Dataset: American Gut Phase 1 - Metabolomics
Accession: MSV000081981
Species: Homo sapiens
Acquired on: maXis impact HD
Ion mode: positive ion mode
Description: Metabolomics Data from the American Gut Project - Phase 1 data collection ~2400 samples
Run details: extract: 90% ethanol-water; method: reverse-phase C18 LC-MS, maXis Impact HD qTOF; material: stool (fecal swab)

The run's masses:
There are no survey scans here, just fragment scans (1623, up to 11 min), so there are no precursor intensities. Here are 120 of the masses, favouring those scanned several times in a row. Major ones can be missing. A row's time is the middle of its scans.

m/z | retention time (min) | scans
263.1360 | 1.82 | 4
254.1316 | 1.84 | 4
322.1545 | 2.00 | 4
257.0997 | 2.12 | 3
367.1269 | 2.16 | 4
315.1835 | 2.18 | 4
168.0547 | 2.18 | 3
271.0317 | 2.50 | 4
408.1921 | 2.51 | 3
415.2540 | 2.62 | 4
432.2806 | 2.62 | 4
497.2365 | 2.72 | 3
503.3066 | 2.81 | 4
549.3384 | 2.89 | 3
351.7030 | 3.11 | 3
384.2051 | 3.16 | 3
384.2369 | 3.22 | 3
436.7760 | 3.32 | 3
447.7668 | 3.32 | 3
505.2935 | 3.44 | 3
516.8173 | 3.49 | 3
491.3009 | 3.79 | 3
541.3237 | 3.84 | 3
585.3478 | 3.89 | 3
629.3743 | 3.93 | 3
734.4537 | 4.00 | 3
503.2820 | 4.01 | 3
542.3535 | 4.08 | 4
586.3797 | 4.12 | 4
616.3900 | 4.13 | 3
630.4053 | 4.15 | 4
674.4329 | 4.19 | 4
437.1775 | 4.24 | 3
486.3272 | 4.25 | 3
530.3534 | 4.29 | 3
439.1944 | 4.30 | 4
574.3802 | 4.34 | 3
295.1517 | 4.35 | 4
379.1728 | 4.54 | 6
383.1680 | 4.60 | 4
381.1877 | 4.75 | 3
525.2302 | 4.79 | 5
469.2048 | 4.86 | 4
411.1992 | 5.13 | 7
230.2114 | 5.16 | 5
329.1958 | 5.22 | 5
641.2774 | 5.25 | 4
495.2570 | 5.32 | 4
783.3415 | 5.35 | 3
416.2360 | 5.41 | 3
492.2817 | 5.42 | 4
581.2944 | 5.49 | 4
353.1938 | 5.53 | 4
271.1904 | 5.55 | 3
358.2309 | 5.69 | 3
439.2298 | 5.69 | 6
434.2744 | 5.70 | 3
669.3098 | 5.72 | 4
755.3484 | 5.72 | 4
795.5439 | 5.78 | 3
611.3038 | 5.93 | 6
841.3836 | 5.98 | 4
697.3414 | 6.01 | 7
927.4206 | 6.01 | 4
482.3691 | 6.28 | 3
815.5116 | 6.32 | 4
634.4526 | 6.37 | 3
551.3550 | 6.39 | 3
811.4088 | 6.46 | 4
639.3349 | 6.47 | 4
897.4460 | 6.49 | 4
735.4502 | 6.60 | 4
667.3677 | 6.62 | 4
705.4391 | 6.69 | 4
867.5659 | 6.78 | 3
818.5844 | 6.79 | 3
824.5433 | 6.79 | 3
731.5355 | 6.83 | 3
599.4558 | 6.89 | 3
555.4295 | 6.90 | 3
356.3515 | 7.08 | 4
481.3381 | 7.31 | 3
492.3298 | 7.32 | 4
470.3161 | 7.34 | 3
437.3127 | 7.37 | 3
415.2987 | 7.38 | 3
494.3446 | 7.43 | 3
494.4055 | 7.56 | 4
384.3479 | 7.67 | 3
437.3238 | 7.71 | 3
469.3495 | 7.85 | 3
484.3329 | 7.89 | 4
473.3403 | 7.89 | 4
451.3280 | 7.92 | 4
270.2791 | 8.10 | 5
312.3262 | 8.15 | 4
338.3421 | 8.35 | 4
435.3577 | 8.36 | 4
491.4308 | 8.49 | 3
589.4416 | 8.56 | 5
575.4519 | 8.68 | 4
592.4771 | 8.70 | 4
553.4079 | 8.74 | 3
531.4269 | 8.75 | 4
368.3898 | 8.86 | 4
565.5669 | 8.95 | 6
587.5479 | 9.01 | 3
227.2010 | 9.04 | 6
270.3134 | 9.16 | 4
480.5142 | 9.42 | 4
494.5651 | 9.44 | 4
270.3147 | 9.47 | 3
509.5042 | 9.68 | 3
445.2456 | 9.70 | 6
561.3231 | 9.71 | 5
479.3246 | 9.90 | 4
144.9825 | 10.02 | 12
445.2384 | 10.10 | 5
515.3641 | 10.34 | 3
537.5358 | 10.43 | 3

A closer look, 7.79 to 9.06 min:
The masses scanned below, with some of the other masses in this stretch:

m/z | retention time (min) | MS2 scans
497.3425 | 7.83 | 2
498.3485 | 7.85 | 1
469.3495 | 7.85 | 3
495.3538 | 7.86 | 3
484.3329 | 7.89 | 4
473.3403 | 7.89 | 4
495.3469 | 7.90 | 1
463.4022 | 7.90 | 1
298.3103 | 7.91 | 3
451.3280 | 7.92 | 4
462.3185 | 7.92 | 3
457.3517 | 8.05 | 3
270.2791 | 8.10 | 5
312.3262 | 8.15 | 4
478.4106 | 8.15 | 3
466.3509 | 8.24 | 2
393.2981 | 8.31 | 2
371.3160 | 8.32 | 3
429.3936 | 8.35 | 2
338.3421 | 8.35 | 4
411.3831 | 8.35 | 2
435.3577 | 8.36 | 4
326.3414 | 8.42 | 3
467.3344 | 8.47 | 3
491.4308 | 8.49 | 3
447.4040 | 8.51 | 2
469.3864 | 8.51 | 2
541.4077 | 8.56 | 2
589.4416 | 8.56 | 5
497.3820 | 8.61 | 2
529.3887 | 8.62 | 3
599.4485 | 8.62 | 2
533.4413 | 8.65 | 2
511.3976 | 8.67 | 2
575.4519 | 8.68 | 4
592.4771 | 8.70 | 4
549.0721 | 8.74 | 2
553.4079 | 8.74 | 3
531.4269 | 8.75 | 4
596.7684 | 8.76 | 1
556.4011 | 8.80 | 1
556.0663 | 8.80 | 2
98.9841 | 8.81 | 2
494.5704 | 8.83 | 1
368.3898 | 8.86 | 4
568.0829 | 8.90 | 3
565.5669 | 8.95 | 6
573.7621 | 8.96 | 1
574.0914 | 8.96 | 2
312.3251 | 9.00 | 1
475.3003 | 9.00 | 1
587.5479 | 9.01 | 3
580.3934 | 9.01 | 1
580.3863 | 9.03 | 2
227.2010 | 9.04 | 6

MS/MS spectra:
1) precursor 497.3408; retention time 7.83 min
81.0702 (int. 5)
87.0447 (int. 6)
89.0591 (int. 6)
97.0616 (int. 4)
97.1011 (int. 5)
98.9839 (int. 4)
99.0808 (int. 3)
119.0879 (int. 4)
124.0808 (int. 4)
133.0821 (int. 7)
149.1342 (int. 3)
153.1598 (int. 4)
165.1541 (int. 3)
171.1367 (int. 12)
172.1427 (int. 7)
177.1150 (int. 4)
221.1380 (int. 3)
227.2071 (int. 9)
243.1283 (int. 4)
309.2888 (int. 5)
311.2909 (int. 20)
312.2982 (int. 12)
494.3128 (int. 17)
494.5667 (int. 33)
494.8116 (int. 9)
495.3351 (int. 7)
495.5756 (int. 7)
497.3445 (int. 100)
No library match. No confident formula. Fragments with one fitting formula: 99.0808 C6H11O+, 97.1011 C7H13+, 89.0591 C4H9O2+, 87.0447 C4H7O2+, 81.0702 C6H9+.

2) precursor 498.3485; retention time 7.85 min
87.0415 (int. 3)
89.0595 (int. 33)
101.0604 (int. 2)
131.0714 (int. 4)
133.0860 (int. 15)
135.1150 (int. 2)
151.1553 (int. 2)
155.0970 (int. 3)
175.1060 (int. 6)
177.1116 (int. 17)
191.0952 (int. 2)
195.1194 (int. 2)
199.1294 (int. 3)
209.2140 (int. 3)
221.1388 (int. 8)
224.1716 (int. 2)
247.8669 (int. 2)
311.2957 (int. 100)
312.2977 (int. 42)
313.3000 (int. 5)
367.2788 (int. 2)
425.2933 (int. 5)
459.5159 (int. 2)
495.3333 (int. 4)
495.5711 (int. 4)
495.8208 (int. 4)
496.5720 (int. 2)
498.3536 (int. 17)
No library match. No confident formula. Fragments with one fitting formula: 89.0595 C4H9O2+.

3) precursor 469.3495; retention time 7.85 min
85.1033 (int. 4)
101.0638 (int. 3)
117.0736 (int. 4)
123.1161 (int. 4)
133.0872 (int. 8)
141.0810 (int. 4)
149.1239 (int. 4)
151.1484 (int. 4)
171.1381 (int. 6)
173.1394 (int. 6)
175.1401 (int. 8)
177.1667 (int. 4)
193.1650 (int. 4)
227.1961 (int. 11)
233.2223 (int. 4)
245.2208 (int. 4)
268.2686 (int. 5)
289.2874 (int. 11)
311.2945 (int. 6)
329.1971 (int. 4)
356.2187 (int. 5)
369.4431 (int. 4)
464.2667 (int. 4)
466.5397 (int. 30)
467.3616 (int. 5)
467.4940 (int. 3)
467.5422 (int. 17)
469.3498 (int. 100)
Best ion formula, uncertain: C27H49O6+. This scan alone may not settle the call.

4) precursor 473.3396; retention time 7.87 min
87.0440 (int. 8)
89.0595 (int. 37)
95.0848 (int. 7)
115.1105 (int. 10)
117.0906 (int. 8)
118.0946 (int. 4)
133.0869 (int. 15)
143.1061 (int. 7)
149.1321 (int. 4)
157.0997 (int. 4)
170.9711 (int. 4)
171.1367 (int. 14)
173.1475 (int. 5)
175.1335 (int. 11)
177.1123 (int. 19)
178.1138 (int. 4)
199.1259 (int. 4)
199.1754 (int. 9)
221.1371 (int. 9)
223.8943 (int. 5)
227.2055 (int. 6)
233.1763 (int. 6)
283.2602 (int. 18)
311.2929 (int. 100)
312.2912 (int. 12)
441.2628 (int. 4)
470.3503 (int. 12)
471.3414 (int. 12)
[M+Na]+ of C31H46O2; a weak lead is Phylloquinone, CC(=CCC1=C(C)C(=O)c2ccccc2C1=O)CCCC(C)CCCC(C)CCCC(C)C or something close to it. This scan alone may not settle the call.
Peaks: 311.2929: C20H39O2+ | 171.1367: C10H19O2+ | 149.1321: C11H17+ | 143.1061: C8H15O2+ | 117.0906: C6H13O2+ | 115.1105: C7H15O+ | 95.0848: C7H11+ | 87.0440: C4H7O2+

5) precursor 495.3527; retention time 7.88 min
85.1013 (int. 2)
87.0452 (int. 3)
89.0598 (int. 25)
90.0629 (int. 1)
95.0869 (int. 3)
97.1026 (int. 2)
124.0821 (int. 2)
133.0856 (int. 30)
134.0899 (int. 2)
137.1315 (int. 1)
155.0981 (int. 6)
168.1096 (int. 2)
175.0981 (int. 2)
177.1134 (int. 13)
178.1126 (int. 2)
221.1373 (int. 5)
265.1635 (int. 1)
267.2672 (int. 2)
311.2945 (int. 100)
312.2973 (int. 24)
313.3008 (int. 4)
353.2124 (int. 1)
Best ion formula, uncertain: C24H52N2O6P+. This scan alone may not settle the call.
Peaks: 311.2945: C20H39O2+

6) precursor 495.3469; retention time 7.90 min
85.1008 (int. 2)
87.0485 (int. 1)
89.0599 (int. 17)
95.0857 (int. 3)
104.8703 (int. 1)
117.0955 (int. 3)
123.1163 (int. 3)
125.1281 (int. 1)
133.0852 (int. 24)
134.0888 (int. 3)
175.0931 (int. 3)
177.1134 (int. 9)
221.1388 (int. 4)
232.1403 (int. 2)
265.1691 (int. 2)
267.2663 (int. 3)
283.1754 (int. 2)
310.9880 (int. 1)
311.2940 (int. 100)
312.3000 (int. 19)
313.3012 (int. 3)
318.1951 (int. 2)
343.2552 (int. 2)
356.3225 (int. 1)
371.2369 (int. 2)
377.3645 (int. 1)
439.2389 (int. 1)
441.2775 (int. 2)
Best ion formula, uncertain: C30H48NaO4+. This ion alone may not settle the call.
Peaks: 311.2940: C20H39O2+

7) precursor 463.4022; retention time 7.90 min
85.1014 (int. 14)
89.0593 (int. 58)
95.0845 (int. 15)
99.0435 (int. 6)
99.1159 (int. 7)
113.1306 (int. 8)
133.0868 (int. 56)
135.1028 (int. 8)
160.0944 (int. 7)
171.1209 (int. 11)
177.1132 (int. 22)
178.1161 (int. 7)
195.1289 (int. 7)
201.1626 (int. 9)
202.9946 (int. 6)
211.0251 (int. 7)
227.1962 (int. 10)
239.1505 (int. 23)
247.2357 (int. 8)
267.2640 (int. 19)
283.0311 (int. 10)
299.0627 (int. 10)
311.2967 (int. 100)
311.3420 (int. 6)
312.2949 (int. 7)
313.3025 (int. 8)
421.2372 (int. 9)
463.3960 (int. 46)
Best ion formula, uncertain: C26H55O6+. This scan alone may not settle the call.

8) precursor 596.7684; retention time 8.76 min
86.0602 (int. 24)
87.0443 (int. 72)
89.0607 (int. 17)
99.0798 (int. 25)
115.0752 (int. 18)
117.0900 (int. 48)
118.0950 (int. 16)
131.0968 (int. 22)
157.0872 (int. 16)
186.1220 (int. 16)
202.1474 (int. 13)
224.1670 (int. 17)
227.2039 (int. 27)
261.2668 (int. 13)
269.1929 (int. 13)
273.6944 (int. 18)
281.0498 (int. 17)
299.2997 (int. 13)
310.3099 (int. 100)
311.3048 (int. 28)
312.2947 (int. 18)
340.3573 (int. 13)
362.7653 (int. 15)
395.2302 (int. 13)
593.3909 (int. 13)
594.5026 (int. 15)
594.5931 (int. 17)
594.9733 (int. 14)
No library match. No confident formula. Fragments with one fitting formula: 87.0443 C4H7O2+, 86.0602 C4H8NO+.

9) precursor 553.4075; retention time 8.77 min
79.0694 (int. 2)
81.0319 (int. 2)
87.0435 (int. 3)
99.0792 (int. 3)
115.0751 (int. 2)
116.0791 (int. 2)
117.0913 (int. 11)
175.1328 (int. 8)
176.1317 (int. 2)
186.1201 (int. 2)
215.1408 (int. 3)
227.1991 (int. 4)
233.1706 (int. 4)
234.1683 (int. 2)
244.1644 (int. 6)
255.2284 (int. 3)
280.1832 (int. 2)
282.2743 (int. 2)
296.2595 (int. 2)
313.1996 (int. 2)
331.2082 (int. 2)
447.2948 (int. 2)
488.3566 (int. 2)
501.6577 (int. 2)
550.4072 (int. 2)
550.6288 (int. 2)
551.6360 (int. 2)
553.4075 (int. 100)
Best ion formula, uncertain: C30H58NaO7+. This scan alone may not settle the call.

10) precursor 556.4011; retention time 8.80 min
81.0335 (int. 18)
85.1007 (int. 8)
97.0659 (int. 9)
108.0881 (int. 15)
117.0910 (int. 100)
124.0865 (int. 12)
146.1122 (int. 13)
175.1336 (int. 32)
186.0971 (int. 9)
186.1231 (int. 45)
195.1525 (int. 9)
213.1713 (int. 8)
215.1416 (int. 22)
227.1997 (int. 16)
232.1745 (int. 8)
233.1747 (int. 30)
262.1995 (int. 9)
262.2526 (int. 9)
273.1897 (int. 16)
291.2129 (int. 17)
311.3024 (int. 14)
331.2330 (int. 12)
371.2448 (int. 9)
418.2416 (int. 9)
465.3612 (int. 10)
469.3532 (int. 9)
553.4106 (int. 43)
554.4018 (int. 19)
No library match. No confident formula. Fragments with one fitting formula: 124.0865 C6H10N3+, 117.0910 C6H13O2+, 85.1007 C6H13+.

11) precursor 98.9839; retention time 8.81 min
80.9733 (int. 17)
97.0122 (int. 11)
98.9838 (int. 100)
Ion CH4ClO3+, likely [M+H]+ of CH3ClO3; structure open. This scan alone may not settle the call.
Peaks: 98.9838: precursor | 80.9733: CH2ClO2+
Structure candidates for CH3ClO3 [M+H]+, most likely first: chloromethanetriol, OC(O)(O)Cl: 0.20 | other: 0.80

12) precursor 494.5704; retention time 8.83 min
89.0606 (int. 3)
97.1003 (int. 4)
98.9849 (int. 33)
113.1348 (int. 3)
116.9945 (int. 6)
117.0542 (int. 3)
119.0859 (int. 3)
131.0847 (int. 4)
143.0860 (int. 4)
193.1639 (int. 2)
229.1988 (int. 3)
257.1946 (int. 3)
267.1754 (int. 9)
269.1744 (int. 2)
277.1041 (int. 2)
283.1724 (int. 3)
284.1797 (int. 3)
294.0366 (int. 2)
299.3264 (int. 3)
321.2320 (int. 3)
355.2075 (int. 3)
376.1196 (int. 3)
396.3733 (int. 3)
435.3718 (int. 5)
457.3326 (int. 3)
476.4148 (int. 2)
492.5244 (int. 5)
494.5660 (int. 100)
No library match. No confident formula. Fragments with one fitting formula: 143.0860 C11H11+, 131.0847 C10H11+, 119.0859 C9H11+, 117.0542 C5H9O3+, 97.1003 C7H13+.

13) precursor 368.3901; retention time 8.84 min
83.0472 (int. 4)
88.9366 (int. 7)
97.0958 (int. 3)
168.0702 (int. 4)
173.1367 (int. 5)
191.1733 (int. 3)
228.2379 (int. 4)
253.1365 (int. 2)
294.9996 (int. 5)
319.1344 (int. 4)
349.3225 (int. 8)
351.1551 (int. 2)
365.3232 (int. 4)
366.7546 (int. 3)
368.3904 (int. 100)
Best ion formula, uncertain: C24H50NO+. This scan alone may not settle the call.

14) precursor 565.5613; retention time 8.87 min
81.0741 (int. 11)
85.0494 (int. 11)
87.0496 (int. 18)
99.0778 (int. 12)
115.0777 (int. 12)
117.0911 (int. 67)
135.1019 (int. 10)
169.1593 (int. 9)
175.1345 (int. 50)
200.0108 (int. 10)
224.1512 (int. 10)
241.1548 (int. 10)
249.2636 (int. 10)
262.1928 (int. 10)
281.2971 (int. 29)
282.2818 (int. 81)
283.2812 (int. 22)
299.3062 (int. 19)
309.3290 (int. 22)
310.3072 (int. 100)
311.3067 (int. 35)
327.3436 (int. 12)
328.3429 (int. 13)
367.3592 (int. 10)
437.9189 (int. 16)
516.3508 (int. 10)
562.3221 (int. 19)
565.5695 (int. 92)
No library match. No confident formula. Fragments with one fitting formula: 169.1593 C11H21O+, 135.1019 C6H15O3+, 117.0911 C6H13O2+.

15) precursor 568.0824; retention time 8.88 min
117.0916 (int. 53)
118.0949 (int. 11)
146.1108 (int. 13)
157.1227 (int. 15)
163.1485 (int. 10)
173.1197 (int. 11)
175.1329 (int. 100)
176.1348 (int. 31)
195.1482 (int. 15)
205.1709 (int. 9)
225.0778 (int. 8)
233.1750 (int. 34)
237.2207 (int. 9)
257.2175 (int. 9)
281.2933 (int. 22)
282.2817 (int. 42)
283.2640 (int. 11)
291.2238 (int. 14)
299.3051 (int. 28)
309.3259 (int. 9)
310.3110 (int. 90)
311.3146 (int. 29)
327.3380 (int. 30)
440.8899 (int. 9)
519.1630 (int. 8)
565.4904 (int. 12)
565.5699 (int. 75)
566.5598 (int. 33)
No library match. No confident formula. Fragments with one fitting formula: 163.1485 C12H19+, 157.1227 C9H17O2+, 117.0916 C6H13O2+.

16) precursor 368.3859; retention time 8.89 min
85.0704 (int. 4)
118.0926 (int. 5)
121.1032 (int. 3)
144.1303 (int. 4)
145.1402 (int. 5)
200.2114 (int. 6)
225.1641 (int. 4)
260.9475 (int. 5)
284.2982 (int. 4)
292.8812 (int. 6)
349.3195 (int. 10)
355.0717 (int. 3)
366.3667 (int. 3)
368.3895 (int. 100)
Best ion formula, uncertain: C24H50NO+. This scan alone may not settle the call.

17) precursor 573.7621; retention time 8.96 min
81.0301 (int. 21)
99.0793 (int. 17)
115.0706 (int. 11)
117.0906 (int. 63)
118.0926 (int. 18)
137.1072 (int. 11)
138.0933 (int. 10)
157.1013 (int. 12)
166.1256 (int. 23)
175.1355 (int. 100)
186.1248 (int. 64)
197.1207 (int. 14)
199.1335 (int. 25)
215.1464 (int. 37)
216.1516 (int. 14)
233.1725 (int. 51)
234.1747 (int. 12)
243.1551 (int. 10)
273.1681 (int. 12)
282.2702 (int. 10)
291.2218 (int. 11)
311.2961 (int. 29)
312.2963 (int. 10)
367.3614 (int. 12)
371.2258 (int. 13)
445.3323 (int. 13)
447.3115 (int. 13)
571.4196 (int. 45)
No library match. No confident formula. Fragments with one fitting formula: 157.1013 C12H13+, 137.1072 C8H13N2+.

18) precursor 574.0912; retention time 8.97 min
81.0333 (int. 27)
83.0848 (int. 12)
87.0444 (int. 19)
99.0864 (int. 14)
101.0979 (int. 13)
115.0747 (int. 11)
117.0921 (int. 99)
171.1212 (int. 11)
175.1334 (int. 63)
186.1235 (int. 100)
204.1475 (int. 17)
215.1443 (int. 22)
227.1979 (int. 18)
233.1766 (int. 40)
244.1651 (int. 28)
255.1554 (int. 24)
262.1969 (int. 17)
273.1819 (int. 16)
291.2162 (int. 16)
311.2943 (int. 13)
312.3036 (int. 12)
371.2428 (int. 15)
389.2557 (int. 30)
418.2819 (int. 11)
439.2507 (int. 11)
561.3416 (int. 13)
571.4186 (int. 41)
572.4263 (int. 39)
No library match. No confident formula. Fragments with one fitting formula: 87.0444 C4H7O2+, 83.0848 C6H11+.

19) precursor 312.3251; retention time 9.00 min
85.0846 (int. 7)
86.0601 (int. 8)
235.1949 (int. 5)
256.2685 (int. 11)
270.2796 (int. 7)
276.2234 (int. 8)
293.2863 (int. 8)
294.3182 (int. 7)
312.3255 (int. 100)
Best ion formula, uncertain: C20H42NO+. This scan alone may not settle the call.

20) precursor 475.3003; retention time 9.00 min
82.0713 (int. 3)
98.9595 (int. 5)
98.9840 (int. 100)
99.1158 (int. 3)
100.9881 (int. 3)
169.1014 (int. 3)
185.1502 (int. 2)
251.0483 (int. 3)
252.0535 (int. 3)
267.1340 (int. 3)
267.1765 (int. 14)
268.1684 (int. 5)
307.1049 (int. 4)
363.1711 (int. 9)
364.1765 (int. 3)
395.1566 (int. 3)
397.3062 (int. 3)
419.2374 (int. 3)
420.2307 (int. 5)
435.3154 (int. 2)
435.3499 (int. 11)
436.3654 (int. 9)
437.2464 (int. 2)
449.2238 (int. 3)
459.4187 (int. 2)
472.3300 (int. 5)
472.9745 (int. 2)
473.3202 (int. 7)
Best ion formula, uncertain: C28H44O4P+. This scan alone may not settle the call.
Peaks: 363.1711: C20H28O4P+ | 98.9840: H4O4P+

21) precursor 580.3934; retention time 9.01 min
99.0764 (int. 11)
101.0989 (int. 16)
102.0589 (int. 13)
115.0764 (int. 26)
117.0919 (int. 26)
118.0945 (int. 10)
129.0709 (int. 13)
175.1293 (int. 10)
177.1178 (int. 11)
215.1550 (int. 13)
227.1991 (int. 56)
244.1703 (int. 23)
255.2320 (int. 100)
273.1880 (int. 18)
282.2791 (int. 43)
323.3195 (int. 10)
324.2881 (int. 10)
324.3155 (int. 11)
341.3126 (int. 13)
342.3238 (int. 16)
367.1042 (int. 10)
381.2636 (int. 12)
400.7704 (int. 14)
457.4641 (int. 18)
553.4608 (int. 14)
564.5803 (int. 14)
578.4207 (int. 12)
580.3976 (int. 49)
Best ion formula, uncertain: C29H59NO8P+. This scan alone may not settle the call.
Peaks: 580.3976: precursor | 324.2881: C20H38NO2+ | 282.2791: C18H36NO+ | 255.2320: C16H31O2+ | 244.1703: C16H22NO+ | 227.1991: C14H27O2+

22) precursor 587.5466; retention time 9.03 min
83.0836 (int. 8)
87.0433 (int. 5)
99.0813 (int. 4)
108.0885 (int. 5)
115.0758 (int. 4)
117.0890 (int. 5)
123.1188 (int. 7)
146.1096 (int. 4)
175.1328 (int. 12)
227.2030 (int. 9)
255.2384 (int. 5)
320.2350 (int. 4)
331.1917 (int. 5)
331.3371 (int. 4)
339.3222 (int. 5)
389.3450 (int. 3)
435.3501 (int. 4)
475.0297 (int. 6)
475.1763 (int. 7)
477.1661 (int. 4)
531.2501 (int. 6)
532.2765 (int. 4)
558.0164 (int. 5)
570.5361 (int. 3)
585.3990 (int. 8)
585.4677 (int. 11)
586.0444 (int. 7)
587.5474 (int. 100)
Best ion formula, uncertain: C36H72N2NaO2+. This ion alone may not settle the call.

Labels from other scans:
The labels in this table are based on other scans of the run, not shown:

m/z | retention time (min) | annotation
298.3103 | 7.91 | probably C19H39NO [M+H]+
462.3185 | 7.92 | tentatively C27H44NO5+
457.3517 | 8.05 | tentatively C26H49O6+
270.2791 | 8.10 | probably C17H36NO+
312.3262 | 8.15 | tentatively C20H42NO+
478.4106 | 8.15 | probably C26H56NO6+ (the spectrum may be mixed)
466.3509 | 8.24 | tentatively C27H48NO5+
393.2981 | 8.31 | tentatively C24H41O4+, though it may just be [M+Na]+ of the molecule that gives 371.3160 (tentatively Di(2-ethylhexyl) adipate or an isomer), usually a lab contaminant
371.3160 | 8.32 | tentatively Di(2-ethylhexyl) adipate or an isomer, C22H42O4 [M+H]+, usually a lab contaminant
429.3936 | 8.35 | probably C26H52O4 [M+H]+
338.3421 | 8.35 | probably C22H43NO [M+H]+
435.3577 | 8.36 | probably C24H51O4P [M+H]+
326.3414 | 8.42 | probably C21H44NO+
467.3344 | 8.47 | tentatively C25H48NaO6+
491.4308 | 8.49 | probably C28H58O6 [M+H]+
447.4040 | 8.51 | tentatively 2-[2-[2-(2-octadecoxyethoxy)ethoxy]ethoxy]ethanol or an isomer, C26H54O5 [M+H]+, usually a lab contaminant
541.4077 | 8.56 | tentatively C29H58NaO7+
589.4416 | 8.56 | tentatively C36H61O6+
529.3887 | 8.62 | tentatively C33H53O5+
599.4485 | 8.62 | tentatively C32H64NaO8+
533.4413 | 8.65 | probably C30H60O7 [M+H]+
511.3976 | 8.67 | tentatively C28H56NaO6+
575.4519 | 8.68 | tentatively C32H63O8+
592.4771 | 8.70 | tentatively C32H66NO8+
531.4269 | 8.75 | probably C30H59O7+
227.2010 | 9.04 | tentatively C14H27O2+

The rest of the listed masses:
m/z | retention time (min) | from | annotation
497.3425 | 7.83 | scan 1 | unlabelled
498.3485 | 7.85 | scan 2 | unlabelled
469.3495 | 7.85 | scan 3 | tentatively C27H49O6+
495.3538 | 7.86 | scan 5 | tentatively C24H52N2O6P+
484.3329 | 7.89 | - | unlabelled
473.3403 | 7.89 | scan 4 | tentatively Phylloquinone or an isomer, C31H46O2 [M+Na]+
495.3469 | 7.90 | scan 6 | tentatively C30H48NaO4+
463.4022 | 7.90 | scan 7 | tentatively C26H55O6+
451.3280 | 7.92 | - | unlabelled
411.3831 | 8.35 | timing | probably [M+H-H2O]+ of the molecule that gives 429.3936 (C26H52O4)
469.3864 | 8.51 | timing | probably [M+Na]+ of the molecule that gives 447.4040 (C26H54O5), usually a lab contaminant
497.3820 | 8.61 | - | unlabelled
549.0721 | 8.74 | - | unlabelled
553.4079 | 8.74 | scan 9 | tentatively C30H58NaO7+
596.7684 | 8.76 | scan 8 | unlabelled
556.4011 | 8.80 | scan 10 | unlabelled
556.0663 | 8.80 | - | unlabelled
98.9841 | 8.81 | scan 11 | probably CH3ClO3 [M+H]+
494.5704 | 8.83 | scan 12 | unlabelled
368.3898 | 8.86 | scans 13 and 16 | tentatively C24H50NO+
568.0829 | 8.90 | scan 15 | unlabelled
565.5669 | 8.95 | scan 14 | unlabelled
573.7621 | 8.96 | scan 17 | unlabelled
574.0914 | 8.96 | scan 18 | unlabelled
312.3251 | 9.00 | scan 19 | tentatively C20H42NO+
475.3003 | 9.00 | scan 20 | tentatively C28H44O4P+
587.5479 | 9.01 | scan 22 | tentatively C36H72N2NaO2+
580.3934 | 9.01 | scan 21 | tentatively C29H59NO8P+
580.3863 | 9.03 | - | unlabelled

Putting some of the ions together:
- At 8.35 min, 2 masses probably come from one molecule, C26H52O4: 429.3936 [M+H]+ and 411.3831 [M+H-H2O]+.
- At 8.51 min, 2 masses probably come from one molecule, tentatively 2-[2-[2-(2-octadecoxyethoxy)ethoxy]ethoxy]ethanol or an isomer (C26H54O5), usually a lab contaminant: 447.4040 [M+H]+ and 469.3864 [M+Na]+.